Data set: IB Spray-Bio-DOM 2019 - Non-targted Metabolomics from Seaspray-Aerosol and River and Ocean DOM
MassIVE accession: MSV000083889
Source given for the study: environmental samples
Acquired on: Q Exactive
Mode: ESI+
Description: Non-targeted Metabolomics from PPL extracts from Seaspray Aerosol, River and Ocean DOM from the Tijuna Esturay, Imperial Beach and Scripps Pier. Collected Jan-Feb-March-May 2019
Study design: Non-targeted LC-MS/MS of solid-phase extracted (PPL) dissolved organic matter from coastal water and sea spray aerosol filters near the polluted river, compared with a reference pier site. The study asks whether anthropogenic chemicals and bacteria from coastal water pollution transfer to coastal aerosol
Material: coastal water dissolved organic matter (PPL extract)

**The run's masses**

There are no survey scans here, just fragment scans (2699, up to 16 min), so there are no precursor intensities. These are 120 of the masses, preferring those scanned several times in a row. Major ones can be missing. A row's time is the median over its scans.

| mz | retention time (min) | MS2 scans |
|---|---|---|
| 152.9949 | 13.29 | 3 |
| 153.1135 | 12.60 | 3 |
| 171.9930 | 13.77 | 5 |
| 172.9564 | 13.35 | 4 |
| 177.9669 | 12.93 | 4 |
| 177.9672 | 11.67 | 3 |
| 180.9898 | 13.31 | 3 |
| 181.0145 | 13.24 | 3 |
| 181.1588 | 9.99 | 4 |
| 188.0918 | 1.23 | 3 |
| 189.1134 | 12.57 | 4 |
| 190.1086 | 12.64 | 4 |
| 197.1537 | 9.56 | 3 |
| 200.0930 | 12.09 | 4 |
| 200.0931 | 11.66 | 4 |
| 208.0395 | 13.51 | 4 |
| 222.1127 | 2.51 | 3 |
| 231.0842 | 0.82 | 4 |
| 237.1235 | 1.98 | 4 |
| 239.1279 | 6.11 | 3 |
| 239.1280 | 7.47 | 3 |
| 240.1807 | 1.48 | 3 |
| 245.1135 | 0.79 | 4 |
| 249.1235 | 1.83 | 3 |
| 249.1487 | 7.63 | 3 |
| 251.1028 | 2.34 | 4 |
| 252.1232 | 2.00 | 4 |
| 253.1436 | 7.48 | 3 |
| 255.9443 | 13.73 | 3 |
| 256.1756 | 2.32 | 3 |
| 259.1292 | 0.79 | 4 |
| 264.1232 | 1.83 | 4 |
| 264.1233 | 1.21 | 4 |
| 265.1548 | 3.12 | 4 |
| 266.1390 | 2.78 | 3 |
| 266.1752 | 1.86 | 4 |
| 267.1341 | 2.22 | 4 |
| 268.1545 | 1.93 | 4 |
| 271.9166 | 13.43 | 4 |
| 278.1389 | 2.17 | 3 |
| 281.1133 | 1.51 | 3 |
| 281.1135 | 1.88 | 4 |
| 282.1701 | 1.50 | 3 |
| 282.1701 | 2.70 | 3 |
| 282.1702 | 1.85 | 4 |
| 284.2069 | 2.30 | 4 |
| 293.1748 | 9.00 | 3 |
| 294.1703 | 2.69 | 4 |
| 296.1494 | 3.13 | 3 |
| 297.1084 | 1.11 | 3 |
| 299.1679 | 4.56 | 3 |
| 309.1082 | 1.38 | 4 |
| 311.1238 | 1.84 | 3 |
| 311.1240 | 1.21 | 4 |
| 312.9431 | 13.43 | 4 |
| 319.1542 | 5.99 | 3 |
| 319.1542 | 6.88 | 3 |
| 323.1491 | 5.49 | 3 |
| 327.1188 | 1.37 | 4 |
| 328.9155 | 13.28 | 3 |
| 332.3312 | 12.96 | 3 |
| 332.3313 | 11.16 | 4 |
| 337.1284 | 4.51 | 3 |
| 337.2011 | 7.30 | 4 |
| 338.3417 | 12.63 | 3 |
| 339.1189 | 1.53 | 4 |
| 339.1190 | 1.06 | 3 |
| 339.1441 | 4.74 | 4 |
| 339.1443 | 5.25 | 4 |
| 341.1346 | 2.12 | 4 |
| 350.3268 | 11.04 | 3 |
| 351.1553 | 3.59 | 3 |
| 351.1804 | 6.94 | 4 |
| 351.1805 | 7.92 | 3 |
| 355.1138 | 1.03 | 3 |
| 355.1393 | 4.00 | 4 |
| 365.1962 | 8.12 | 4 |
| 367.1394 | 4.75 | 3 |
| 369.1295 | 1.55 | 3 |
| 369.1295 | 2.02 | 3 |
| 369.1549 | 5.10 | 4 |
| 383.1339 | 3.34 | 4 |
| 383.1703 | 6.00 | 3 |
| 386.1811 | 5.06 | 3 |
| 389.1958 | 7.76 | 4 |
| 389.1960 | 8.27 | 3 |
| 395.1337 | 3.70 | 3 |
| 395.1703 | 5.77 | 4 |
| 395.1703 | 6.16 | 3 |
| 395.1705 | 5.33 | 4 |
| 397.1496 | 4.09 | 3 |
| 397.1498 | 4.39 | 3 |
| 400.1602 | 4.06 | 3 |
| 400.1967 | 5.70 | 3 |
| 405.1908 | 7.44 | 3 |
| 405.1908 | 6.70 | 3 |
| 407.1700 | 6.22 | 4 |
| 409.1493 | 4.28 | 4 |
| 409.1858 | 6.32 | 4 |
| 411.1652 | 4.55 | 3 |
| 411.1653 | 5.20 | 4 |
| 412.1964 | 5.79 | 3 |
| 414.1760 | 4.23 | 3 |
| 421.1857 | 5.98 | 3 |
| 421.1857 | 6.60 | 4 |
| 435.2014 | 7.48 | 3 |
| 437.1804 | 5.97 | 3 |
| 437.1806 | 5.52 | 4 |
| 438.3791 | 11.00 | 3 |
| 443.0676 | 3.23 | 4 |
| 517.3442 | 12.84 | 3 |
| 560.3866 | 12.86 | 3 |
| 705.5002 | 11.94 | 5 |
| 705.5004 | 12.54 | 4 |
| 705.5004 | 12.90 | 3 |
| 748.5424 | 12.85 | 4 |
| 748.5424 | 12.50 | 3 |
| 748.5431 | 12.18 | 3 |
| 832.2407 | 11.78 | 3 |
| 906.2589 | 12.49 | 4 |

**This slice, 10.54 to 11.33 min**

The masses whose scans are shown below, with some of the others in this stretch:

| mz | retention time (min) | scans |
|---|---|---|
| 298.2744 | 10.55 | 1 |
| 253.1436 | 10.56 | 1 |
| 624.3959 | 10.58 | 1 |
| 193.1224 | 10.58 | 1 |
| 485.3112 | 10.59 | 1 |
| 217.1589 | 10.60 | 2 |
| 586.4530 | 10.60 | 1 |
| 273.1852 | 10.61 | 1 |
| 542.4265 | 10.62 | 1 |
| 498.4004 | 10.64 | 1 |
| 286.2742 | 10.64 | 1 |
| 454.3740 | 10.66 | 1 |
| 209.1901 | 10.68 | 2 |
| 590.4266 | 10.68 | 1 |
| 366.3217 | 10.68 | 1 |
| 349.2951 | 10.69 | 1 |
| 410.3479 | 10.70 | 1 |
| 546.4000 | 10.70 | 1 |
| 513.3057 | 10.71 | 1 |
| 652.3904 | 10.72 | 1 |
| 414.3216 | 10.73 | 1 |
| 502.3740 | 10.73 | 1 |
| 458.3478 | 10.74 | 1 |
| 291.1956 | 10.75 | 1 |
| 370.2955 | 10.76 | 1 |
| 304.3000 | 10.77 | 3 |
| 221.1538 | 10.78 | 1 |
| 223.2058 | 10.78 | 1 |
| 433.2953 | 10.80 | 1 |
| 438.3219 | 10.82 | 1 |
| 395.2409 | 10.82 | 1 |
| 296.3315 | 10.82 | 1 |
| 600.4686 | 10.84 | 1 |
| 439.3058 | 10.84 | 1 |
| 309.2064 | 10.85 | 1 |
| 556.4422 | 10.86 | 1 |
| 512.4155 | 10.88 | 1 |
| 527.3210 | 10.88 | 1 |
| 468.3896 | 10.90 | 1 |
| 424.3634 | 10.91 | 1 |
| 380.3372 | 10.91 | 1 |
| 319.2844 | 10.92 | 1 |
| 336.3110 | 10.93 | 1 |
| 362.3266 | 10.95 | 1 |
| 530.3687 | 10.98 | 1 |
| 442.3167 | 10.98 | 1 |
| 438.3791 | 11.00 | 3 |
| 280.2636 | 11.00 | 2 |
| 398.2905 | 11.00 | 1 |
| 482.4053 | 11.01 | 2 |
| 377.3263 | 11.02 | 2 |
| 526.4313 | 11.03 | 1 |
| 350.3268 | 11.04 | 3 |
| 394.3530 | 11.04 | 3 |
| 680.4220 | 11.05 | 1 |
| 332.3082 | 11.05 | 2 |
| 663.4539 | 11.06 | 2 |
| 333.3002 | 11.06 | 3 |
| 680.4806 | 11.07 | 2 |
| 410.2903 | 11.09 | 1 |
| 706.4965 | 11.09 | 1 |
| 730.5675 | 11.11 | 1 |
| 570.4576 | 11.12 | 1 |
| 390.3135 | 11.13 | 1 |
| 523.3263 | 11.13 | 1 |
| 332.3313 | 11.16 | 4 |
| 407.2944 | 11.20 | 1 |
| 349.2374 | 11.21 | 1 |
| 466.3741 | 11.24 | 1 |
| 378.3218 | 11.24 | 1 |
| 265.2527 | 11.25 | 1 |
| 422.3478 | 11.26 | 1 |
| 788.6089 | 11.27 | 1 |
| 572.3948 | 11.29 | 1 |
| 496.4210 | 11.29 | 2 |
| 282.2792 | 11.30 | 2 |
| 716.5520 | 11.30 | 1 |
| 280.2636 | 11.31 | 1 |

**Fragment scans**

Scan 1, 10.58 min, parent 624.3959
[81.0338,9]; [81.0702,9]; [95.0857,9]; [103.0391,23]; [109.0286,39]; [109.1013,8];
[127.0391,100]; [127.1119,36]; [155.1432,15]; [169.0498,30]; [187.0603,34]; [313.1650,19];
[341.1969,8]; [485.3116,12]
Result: Fragments: 127.0391 C6H7O3+, 109.0286 C6H5O2+. Ion C30H58NO12+, likely [M+NH4]+ of C30H54O12; structure open. Class: Saccharolipids.

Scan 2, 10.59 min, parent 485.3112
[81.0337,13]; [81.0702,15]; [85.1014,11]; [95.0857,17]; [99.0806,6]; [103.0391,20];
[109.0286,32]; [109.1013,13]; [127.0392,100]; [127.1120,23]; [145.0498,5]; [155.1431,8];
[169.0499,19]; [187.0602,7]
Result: The ion is C26H45O8+.

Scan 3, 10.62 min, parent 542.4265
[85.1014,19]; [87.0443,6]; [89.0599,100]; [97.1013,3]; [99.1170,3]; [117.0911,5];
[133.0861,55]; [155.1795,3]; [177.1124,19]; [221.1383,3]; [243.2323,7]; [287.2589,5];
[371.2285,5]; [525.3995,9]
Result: Fragment formulas: 177.1124 C8H17O4+, 133.0861 C6H13O3+, 89.0599 C4H9O2+, 85.1014 C6H13+. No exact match. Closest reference: Polidocanol, CCCCCCCCCCCCOCCOCCOCCOCCOCCOCCOCCOCCOCCO ([M+NH4]+ 600.4681), shifted by -58.0419 (-C3H6O). Ion C27H60NO9+, neutral C27H56O9. Treat the relationship as a lead only.

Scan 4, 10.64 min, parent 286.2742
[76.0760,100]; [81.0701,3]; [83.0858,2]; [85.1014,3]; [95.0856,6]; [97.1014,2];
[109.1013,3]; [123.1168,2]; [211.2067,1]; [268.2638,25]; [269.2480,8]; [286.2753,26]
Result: Mass differences fit H2O to 268.2638. Fragments: 269.2480 C17H33O2+, 268.2638 C17H34NO+, 95.0856 C7H11+, 76.0760 C3H10NO+. Tentatively N-(2-hydroxypropyl)tetradecanamide, CCCCCCCCCCCCCC(=O)NCC(C)O or a related isomer (C17H35NO2, [M+H]+). Class: Fatty Acyls.

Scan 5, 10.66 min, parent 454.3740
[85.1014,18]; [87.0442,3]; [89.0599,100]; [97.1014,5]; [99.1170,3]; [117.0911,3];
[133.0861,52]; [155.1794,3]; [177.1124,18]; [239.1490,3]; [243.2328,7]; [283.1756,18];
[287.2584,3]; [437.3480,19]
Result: Mass differences fit NH3 to 437.3480. Tentatively CCCCCCCCCCCOCCOCCOCCOCCOCCOCCO or a related isomer (C23H48O7, [M+NH4]+). Class: Organooxygen compounds.

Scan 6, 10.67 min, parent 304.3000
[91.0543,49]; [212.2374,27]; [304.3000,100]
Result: [M]+ of C21H38N: Benzododecinium, CCCCCCCCCCCC[N+](C)(C)Cc1ccccc1, or an isomer much like it.

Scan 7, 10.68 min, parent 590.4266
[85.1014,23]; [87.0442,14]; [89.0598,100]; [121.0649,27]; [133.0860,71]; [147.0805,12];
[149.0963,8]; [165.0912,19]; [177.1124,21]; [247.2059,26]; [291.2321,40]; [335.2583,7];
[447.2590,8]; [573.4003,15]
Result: Mass differences fit NH3 to 573.4003. Fragment formulas: 291.2321 C19H31O2+, 121.0649 C8H9O+. Tentatively CCCCCCCCCc1ccc(OCCOCCOCCOCCOCCOCCOCCOCCO)cc1 or a related isomer (C31H56O9, [M+NH4]+). Class: Phenol ethers.
Candidates for C31H56O9 [M+NH4]+, with the chance of each: 30% CCCCCCCCCc1ccc(OCCOCCOCCOCCOCCOCCOCCOCCO)cc1 | 20% CCCCCCC(C)(C)c1ccc(OCCOCCOCCOCCOCCOCCOCCOCCO)cc1 | 50% not listed

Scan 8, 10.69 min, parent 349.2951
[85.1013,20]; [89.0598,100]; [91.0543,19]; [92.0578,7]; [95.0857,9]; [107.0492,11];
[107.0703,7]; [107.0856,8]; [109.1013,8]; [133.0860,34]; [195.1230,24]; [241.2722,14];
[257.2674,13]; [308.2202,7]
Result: Assigned product ions: 195.1230 C8H19O5+, 107.0492 C7H7O+, 91.0543 C7H7+, 85.1013 C6H13+. Tentatively 2-[2-[2-(2-undecoxyethoxy)ethoxy]ethoxy]ethanol, CCCCCCCCCCCOCCOCCOCCOCCO or a related isomer (C19H40O5, [M+H]+). Class: Organooxygen compounds.

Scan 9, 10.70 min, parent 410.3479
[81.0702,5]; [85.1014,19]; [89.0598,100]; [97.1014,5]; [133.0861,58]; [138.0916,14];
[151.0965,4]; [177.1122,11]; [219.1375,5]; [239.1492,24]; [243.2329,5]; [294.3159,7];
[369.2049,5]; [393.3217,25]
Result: Mass differences fit NH3 to 393.3217. Fragments: 393.3217 C21H45O6+, 239.1492 C10H23O6+, 85.1014 C6H13+. Tentatively 2-[2-[2-[2-(2-undecoxyethoxy)ethoxy]ethoxy]ethoxy]ethanol, CCCCCCCCCCCOCCOCCOCCOCCOCCO or a related isomer (C21H44O6, [M+NH4]+).

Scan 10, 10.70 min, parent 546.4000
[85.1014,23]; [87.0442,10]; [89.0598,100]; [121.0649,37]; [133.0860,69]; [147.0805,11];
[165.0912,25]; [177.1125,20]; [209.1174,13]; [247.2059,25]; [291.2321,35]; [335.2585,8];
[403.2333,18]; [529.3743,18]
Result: Mass differences fit NH3 to 529.3743. Assigned product ions: 291.2321 C19H31O2+, 165.0912 C10H13O2+, 121.0649 C8H9O+. Tentatively CCCCCCCCCc1ccc(OCCOCCOCCOCCOCCOCCOCCO)cc1 or a related isomer (C29H52O8, [M+NH4]+). Class: Benzene and substituted derivatives.
Candidates for C29H52O8 [M+NH4]+, with the chance of each: 22% CCCCCCCCCc1ccc(OCCOCCOCCOCCOCCOCCOCCO)cc1 | 18% CCCCCCC(C)(C)c1ccc(OCCOCCOCCOCCOCCOCCOCCO)cc1 | 60% not listed

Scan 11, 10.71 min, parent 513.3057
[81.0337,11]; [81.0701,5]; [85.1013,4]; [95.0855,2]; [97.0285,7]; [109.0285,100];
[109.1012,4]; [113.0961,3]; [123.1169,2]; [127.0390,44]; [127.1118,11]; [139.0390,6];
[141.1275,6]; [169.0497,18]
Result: Best ion formula, uncertain: C27H45O9+.

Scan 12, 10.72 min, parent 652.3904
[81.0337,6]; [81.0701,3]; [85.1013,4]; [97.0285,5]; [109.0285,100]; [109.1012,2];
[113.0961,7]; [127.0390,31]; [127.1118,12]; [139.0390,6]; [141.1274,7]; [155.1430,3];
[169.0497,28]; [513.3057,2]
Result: Assigned ions: 169.0497 C8H9O4+, 127.0390 C6H7O3+, 109.0285 C6H5O2+. Ion C31H58NO13+, likely [M+NH4]+ of C31H54O13; structure open. Class: Saccharolipids.
Candidates for C31H54O13 [M+NH4]+, with the chance of each: 9% CCCCCCCCCCCCCCC(=O)OC1C(OC(C)=O)C(COC(C)=O)OC(OCC(O)C(O)CO)C1OC(C)=O | 4% CCCCCCCCCCCCCC(=O)OC1C(OC(C)=O)C(COC(C)=O)OC(OCC(O)C(O)CO)C1OC(=O)CC (in silico) | 87% not listed

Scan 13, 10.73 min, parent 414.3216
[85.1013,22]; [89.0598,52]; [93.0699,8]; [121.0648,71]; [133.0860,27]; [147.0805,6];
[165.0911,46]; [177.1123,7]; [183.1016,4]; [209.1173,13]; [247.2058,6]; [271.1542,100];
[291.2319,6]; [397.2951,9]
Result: Ion C23H44NO5+, likely [M+NH4]+ of C23H40O5; structure open.

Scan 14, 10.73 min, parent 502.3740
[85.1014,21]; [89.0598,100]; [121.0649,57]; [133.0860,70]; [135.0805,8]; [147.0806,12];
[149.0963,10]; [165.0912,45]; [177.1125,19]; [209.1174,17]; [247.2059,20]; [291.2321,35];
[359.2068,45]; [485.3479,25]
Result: Mass differences fit NH3 to 485.3479. Peaks explained: 359.2068 C18H31O7+, 121.0649 C8H9O+. Ion C27H52NO7+, likely [M+NH4]+ of C27H48O7; structure open. Class: Benzene and substituted derivatives.
Candidates for C27H48O7 [M+NH4]+, with the chance of each: 21% CCCCCCC(C)(C)c1ccc(OCCOCCOCCOCCOCCOCCO)cc1 | 14% CCCCCCCCCc1ccc(OCCOCCOCCOCCOCCOCCO)cc1 | 65% not listed

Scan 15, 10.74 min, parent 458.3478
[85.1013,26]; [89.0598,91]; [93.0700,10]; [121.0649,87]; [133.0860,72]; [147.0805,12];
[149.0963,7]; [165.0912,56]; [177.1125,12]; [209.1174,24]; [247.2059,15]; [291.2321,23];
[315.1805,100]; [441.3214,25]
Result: Mass differences fit NH3 to 441.3214. Ion C25H48NO6+, likely [M+NH4]+ of C25H44O6; structure open. Class: Benzene and substituted derivatives.
Candidates for C25H44O6 [M+NH4]+, with the chance of each: 28% CCCCCCC(C)(C)c1ccc(OCCOCCOCCOCCOCCO)cc1 | 14% CCCCCCCCCc1ccc(OCCOCCOCCOCCOCCO)cc1 | 58% not listed

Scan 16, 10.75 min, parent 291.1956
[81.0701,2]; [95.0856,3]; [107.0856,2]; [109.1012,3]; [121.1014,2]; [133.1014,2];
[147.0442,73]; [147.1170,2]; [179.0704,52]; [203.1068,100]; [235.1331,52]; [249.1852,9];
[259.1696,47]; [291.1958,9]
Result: Mass differences fit CH4O to 259.1696, C4H8 to 235.1331. Peaks explained: 203.1068 C13H15O2+, 179.0704 C10H11O3+, 147.0442 C9H7O2+. Tentatively COC(=O)C=Cc1cc(C(C)(C)C)c(O)c(C(C)(C)C)c1 (C18H26O3, [M+H]+). Class: Cinnamic acids and derivatives.
Candidates for C18H26O3 [M+H]+, with the chance of each: 58% COC(=O)C=Cc1cc(C(C)(C)C)c(O)c(C(C)(C)C)c1 | 9% COC(=O)C=Cc1cc(C(C)(C)C)cc(C(C)(C)C)c1O | 33% not listed

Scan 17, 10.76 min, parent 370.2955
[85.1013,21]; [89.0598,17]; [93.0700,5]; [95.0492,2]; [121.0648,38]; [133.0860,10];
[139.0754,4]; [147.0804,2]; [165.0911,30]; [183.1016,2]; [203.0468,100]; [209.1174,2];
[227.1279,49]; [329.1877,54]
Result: Ion C21H40NO4+, likely [M+NH4]+ of C21H36O4; structure open.
Candidates for C21H36O4 [M+NH4]+, with the chance of each: 19% CCCCCCC(C)(C)c1ccc(OCCOCCOCCO)cc1 | 4% 2-[2-[2-(4-nonylphenoxy)ethoxy]ethoxy]ethanol, CCCCCCCCCc1ccc(OCCOCCOCCO)cc1 | 77% not listed

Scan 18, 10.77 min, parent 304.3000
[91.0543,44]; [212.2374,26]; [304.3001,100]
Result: Fragments: 212.2374 C14H30N+, 91.0543 C7H7+. [M]+ of C21H38N: Benzododecinium, CCCCCCCCCCCC[N+](C)(C)Cc1ccccc1, or an isomer much like it. Class: Benzene and substituted derivatives.

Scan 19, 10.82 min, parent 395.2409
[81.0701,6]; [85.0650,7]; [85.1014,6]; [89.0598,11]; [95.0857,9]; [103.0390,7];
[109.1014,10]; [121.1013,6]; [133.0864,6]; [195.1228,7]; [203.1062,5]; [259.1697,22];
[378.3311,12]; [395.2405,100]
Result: Ion C20H36NaO6+, likely [M+Na]+ of C20H36O6; structure open. This scan alone may not settle the call.

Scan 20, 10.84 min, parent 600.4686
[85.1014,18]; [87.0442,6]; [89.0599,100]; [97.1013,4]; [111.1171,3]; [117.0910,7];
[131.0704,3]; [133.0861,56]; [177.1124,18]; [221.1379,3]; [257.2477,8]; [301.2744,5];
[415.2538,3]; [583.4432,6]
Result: Assigned ions: 257.2477 C16H33O2+, 177.1124 C8H17O4+, 133.0861 C6H13O3+, 117.0910 C6H13O2+, 89.0599 C4H9O2+, 85.1014 C6H13+. Tentatively CCCCCCCCCCOCC(C)OCC(C)OCCOCCOCCOCCOCCOCCOCCO or a related isomer (C30H62O10, [M+NH4]+).

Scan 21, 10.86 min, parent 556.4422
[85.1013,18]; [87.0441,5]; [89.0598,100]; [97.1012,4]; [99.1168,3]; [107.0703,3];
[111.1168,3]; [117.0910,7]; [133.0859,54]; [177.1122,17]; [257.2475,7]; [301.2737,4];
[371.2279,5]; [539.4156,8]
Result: Assigned product ions: 539.4156 C28H59O9+, 257.2475 C16H33O2+, 177.1122 C8H17O4+, 133.0859 C6H13O3+, 89.0598 C4H9O2+, 85.1013 C6H13+. Tentatively Octaethylene glycol monododecyl ether, CCCCCCCCCCCCOCCOCCOCCOCCOCCOCCOCCOCCO or a related isomer (C28H58O9, [M+NH4]+). Class: Organooxygen compounds.

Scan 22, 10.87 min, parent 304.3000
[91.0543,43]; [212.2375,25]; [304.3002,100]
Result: Fragment formulas: 212.2375 C14H30N+, 91.0543 C7H7+. [M]+ of C21H38N: Benzododecinium, CCCCCCCCCCCC[N+](C)(C)Cc1ccccc1, or an isomer much like it. Class: Benzene and substituted derivatives.

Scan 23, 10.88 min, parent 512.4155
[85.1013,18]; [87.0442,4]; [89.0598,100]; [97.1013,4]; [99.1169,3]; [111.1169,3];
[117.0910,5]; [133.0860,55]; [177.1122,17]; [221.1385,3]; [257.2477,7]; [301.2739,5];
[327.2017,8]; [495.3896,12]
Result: Mass differences fit NH3 to 495.3896. Assigned product ions: 495.3896 C26H55O8+, 327.2017 C14H31O8+, 177.1122 C8H17O4+, 133.0860 C6H13O3+, 89.0598 C4H9O2+, 85.1013 C6H13+. [M+NH4]+ of C26H54O8; probably Dodecylheptaglycol, CCCCCCCCCCCCOCCOCCOCCOCCOCCOCCOCCO or a near isomer. Class: Organooxygen compounds.

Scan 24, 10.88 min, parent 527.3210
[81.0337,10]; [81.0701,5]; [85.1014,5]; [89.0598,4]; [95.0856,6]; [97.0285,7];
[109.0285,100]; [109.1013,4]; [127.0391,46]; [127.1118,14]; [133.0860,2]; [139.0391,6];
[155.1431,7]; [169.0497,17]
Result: Best ion formula, uncertain: C28H47O9+.

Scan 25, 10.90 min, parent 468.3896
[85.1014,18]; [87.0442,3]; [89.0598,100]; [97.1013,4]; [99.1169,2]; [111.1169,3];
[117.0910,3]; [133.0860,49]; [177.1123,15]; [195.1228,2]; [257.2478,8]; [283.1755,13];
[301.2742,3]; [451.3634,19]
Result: Mass differences fit NH3 to 451.3634. Assigned product ions: 451.3634 C24H51O7+, 283.1755 C12H27O7+, 85.1014 C6H13+. Ion C24H54NO7+, likely [M+NH4]+ of C24H50O7; structure open.
Candidates for C24H50O7 [M+NH4]+, with the chance of each: 38% Hexaethylene glycol monododecyl ether, CCCCCCCCCCCCOCCOCCOCCOCCOCCOCCO | 5% CCCCCCCCCCC(C)OCCOCCOCCOCCOCCOCCO (in silico) | 57% not listed

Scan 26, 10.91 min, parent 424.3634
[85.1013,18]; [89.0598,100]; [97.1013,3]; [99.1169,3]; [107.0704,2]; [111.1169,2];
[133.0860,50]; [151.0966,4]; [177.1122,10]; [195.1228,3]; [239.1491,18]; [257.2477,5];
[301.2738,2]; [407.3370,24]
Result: Mass differences fit NH3 to 407.3370. [M+NH4]+ of C22H46O6; probably Laureth-5, CCCCCCCCCCCCOCCOCCOCCOCCOCCO or a near isomer. Class: Organooxygen compounds.

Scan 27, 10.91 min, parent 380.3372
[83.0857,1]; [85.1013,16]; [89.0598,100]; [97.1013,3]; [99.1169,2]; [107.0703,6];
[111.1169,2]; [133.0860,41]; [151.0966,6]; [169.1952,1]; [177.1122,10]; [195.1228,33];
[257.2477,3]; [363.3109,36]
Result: Mass differences fit NH3 to 363.3109. [M+NH4]+ of C20H42O5; probably 3,6,9,12-Tetraoxatetracosan-1-ol, CCCCCCCCCCCCOCCOCCOCCOCCO or a near isomer.

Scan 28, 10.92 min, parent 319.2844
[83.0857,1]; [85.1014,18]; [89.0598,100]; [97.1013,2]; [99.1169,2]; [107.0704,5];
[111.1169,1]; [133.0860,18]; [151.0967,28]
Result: Assigned ions: 151.0967 C6H15O4+, 107.0704 C4H11O3+, 99.1169 C7H15+, 97.1013 C7H13+, 85.1014 C6H13+. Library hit: Triethylene Glycol Monododecyl Ether; C18H38O4; [M+H]+; CCCCCCCCCCCCOCCOCCOCCO. Chain isomers are possible.

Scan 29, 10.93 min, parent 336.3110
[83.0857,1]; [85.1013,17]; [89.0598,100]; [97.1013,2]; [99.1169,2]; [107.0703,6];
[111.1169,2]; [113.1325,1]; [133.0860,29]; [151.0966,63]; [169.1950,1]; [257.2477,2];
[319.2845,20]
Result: Elutes with scan 28, and the two masses fit one molecule, C18H38O4, as [M+H]+ there and [M+NH4]+ here. Mass differences fit NH3 to 319.2845. Peaks explained: 319.2845 C18H39O4+, 151.0966 C6H15O4+. [M+NH4]+ of C18H38O4; probably Triethylene Glycol Monododecyl Ether, CCCCCCCCCCCCOCCOCCOCCO or a near isomer. Class: Organooxygen compounds.

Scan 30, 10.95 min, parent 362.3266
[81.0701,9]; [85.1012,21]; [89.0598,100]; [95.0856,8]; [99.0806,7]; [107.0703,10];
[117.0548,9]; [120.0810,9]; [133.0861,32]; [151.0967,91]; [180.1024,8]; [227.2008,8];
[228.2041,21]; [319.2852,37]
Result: Assigned product ions: 319.2852 C18H39O4+, 151.0967 C6H15O4+. The ion is C20H44NO4+. Class: Organooxygen compounds.

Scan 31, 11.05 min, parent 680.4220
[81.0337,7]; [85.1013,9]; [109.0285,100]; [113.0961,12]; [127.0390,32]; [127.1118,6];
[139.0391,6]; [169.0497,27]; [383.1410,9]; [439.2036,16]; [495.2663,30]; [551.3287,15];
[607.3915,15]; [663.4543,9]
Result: Fragments: 169.0497 C8H9O4+, 127.0390 C6H7O3+, 113.0961 C7H13O+, 109.0285 C6H5O2+. Ion C33H62NO13+, likely [M+NH4]+ of C33H58O13; structure open. Class: Saccharolipids.
Candidates for C33H58O13 [M+NH4]+, with the chance of each: 13% CCCCCCCCCCCC(=O)OC1C(OCC(O)C(O)CO)OC(COC(C)=O)C(OC(C)=O)C1OC(=O)CCCCCC (in silico) | 3% Ustilipid E1, CCCCCCCCCCCCCCCC(=O)OC1C(OC(C)=O)C(COC(C)=O)OC(OCC(O)C(O)CO)C1OC(=O)CC | 84% not listed

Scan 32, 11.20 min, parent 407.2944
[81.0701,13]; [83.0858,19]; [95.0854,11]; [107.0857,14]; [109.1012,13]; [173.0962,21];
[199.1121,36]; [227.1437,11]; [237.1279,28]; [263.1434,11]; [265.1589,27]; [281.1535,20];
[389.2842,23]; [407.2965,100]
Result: The ion is C28H39O2+.

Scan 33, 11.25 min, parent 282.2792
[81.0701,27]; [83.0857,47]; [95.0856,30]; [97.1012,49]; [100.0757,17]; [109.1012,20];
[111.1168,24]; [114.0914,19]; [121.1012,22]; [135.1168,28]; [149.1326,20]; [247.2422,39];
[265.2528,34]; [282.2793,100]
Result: Lipid FA 18:1 amide (C18H35NO, [M+H]+), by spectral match.

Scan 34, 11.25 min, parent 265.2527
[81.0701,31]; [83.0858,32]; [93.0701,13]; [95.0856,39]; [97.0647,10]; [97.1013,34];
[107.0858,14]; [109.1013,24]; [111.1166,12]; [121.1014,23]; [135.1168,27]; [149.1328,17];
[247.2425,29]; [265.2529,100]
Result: Comes out with scan 33, and the two masses fit one molecule, C18H35NO, as [M+H]+ there and [M+H-NH3]+ here. That would make the ion C18H33O+.

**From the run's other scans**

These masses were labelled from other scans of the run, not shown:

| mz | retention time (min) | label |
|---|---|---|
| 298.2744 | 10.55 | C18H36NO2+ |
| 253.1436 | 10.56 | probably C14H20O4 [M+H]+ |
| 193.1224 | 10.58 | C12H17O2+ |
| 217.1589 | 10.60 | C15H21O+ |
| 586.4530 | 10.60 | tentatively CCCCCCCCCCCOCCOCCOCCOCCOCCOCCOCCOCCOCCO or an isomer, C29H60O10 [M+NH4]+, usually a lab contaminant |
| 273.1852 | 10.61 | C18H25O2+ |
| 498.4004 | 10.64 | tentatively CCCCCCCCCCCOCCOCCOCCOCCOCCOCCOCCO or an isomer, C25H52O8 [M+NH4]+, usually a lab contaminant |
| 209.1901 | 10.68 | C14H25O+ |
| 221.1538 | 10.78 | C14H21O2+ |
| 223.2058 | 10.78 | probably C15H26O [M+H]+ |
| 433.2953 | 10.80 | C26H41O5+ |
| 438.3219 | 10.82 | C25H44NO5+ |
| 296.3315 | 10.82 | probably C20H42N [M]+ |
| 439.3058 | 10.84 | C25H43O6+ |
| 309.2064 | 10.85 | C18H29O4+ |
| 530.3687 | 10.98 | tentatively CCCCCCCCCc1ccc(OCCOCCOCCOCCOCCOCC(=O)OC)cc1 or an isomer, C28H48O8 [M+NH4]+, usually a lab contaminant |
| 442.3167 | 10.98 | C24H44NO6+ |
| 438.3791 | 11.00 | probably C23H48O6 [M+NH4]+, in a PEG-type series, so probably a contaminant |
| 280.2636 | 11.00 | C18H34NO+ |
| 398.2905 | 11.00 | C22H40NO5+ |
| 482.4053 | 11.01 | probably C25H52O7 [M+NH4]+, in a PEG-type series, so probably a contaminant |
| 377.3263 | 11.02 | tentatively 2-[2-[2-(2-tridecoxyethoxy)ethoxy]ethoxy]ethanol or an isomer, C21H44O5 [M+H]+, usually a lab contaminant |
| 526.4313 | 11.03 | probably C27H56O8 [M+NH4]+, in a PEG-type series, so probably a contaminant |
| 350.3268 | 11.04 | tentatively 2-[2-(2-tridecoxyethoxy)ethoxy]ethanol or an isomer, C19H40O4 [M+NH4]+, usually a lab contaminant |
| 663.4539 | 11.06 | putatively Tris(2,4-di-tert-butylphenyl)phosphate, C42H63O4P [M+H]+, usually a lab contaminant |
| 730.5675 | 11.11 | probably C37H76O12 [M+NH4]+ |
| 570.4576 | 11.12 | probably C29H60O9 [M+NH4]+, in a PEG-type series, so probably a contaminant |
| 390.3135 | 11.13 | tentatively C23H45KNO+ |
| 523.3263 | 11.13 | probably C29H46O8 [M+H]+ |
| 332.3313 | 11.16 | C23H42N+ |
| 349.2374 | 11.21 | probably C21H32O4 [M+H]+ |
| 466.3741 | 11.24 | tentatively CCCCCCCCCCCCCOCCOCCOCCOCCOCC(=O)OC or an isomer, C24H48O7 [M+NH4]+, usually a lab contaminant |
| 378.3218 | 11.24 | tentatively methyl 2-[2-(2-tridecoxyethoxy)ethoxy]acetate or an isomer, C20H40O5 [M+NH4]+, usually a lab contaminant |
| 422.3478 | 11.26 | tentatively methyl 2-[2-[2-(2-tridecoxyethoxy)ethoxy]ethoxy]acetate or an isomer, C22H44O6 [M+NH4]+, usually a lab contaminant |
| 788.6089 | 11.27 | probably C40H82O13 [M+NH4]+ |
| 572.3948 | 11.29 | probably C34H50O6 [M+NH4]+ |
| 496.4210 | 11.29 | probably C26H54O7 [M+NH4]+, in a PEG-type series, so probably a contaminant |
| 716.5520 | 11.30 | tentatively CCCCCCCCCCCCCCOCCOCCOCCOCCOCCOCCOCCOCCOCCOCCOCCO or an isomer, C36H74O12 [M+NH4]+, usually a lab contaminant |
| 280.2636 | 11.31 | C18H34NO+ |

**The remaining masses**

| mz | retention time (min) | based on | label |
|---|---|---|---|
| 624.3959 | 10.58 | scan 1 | probably C30H54O12 [M+NH4]+ |
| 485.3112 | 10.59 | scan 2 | C26H45O8+ |
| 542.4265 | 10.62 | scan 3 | probably C27H56O9 [M+NH4]+, in a PEG-type series, so probably a contaminant |
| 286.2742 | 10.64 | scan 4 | tentatively N-(2-hydroxypropyl)tetradecanamide or an isomer, C17H35NO2 [M+H]+, usually a lab contaminant |
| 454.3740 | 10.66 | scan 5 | tentatively CCCCCCCCCCCOCCOCCOCCOCCOCCOCCO or an isomer, C23H48O7 [M+NH4]+, usually a lab contaminant |
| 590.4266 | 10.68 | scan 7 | tentatively CCCCCCCCCc1ccc(OCCOCCOCCOCCOCCOCCOCCOCCO)cc1 or an isomer, C31H56O9 [M+NH4]+, usually a lab contaminant |
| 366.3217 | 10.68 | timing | probably [M+NH4]+ of the molecule that gives 349.2951 (C19H40O5), usually a lab contaminant |
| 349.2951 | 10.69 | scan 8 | tentatively 2-[2-[2-(2-undecoxyethoxy)ethoxy]ethoxy]ethanol or an isomer, C19H40O5 [M+H]+, usually a lab contaminant |
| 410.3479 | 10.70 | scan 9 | tentatively 2-[2-[2-[2-(2-undecoxyethoxy)ethoxy]ethoxy]ethoxy]ethanol or an isomer, C21H44O6 [M+NH4]+, usually a lab contaminant |
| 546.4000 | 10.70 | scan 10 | tentatively CCCCCCCCCc1ccc(OCCOCCOCCOCCOCCOCCOCCO)cc1 or an isomer, C29H52O8 [M+NH4]+, usually a lab contaminant |
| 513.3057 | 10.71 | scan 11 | tentatively C27H45O9+ |
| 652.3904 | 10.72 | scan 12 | probably C31H54O13 [M+NH4]+ |
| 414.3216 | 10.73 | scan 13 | probably C23H40O5 [M+NH4]+, in a PEG-type series, so probably a contaminant |
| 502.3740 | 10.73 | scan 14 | probably C27H48O7 [M+NH4]+, in a PEG-type series, so probably a contaminant |
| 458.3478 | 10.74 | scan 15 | probably C25H44O6 [M+NH4]+, in a PEG-type series, so probably a contaminant |
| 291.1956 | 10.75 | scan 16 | tentatively COC(=O)C=Cc1cc(C(C)(C)C)c(O)c(C(C)(C)C)c1, C18H26O3 [M+H]+, usually a lab contaminant |
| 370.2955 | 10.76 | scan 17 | probably C21H36O4 [M+NH4]+, in a PEG-type series, so probably a contaminant |
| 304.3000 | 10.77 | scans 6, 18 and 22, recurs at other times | Benzododecinium or an isomer, C21H38N [M]+, usually a lab contaminant (perhaps background, or a peak's tail) |
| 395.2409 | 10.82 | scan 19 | probably C20H36O6 [M+Na]+ |
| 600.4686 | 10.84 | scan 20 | tentatively CCCCCCCCCCOCC(C)OCC(C)OCCOCCOCCOCCOCCOCCOCCO or an isomer, C30H62O10 [M+NH4]+, usually a lab contaminant |
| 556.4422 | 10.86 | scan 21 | tentatively Octaethylene glycol monododecyl ether or an isomer, C28H58O9 [M+NH4]+, usually a lab contaminant |
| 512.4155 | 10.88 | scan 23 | likely Dodecylheptaglycol or an isomer, C26H54O8 [M+NH4]+, usually a lab contaminant |
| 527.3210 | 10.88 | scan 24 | tentatively C28H47O9+ |
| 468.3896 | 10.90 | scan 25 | probably C24H50O7 [M+NH4]+, in a PEG-type series, so probably a contaminant |
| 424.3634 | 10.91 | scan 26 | likely Laureth-5 or an isomer, C22H46O6 [M+NH4]+, usually a lab contaminant |
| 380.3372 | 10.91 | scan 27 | likely 3,6,9,12-Tetraoxatetracosan-1-ol or an isomer, C20H42O5 [M+NH4]+, usually a lab contaminant |
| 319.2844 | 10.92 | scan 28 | putatively Triethylene Glycol Monododecyl Ether or an isomer, C18H38O4 [M+H]+, usually a lab contaminant |
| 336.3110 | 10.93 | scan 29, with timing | probably [M+NH4]+ of the molecule that gives 319.2844 (putatively Triethylene Glycol Monododecyl Ether or an isomer), usually a lab contaminant |
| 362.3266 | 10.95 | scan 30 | C20H44NO4+ |
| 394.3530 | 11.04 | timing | probably [M+NH4]+ of the molecule that gives 377.3263 (C21H44O5), usually a lab contaminant |
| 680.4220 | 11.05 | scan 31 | probably C33H58O13 [M+NH4]+ |
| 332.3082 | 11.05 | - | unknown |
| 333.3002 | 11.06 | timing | probably [M+H]+ of the molecule that gives 350.3268 (tentatively 2-[2-(2-tridecoxyethoxy)ethoxy]ethanol or an isomer), usually a lab contaminant |
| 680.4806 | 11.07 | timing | probably [M+NH4]+ of the molecule that gives 663.4539 (putatively Tris(2,4-di-tert-butylphenyl)phosphate), usually a lab contaminant |
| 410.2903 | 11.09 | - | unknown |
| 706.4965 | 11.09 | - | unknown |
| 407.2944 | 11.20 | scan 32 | C28H39O2+ |
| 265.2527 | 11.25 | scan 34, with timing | probably [M+H-NH3]+ of the molecule that gives 282.2792 (putatively FA 18:1 amide), usually a lab contaminant |
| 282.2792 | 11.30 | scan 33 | putatively FA 18:1 amide, C18H35NO [M+H]+, usually a lab contaminant |

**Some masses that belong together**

- At 10.69 min, 2 masses probably come from one molecule, tentatively 2-[2-[2-(2-undecoxyethoxy)ethoxy]ethoxy]ethanol or an isomer (C19H40O5), usually a lab contaminant: 349.2951 [M+H]+ and 366.3217 [M+NH4]+.
- At 10.92 min, 2 masses probably come from one molecule, putatively Triethylene Glycol Monododecyl Ether or an isomer (C18H38O4), usually a lab contaminant: 319.2844 [M+H]+ and 336.3110 [M+NH4]+.
- At 11.02 min, 2 masses probably come from one molecule, tentatively 2-[2-[2-(2-tridecoxyethoxy)ethoxy]ethoxy]ethanol or an isomer (C21H44O5), usually a lab contaminant: 377.3263 [M+H]+ and 394.3530 [M+NH4]+.
- At 11.04 min, 2 masses probably come from one molecule, tentatively 2-[2-(2-tridecoxyethoxy)ethoxy]ethanol or an isomer (C19H40O4), usually a lab contaminant: 350.3268 [M+NH4]+ and 333.3002 [M+H]+.
- At 11.06 min, 2 masses probably come from one molecule, putatively Tris(2,4-di-tert-butylphenyl)phosphate (C42H63O4P), usually a lab contaminant: 663.4539 [M+H]+ and 680.4806 [M+NH4]+.
- At 11.30 min, 2 masses probably come from one molecule, putatively FA 18:1 amide (C18H35NO), usually a lab contaminant: 282.2792 [M+H]+ and 265.2527 [M+H-NH3]+.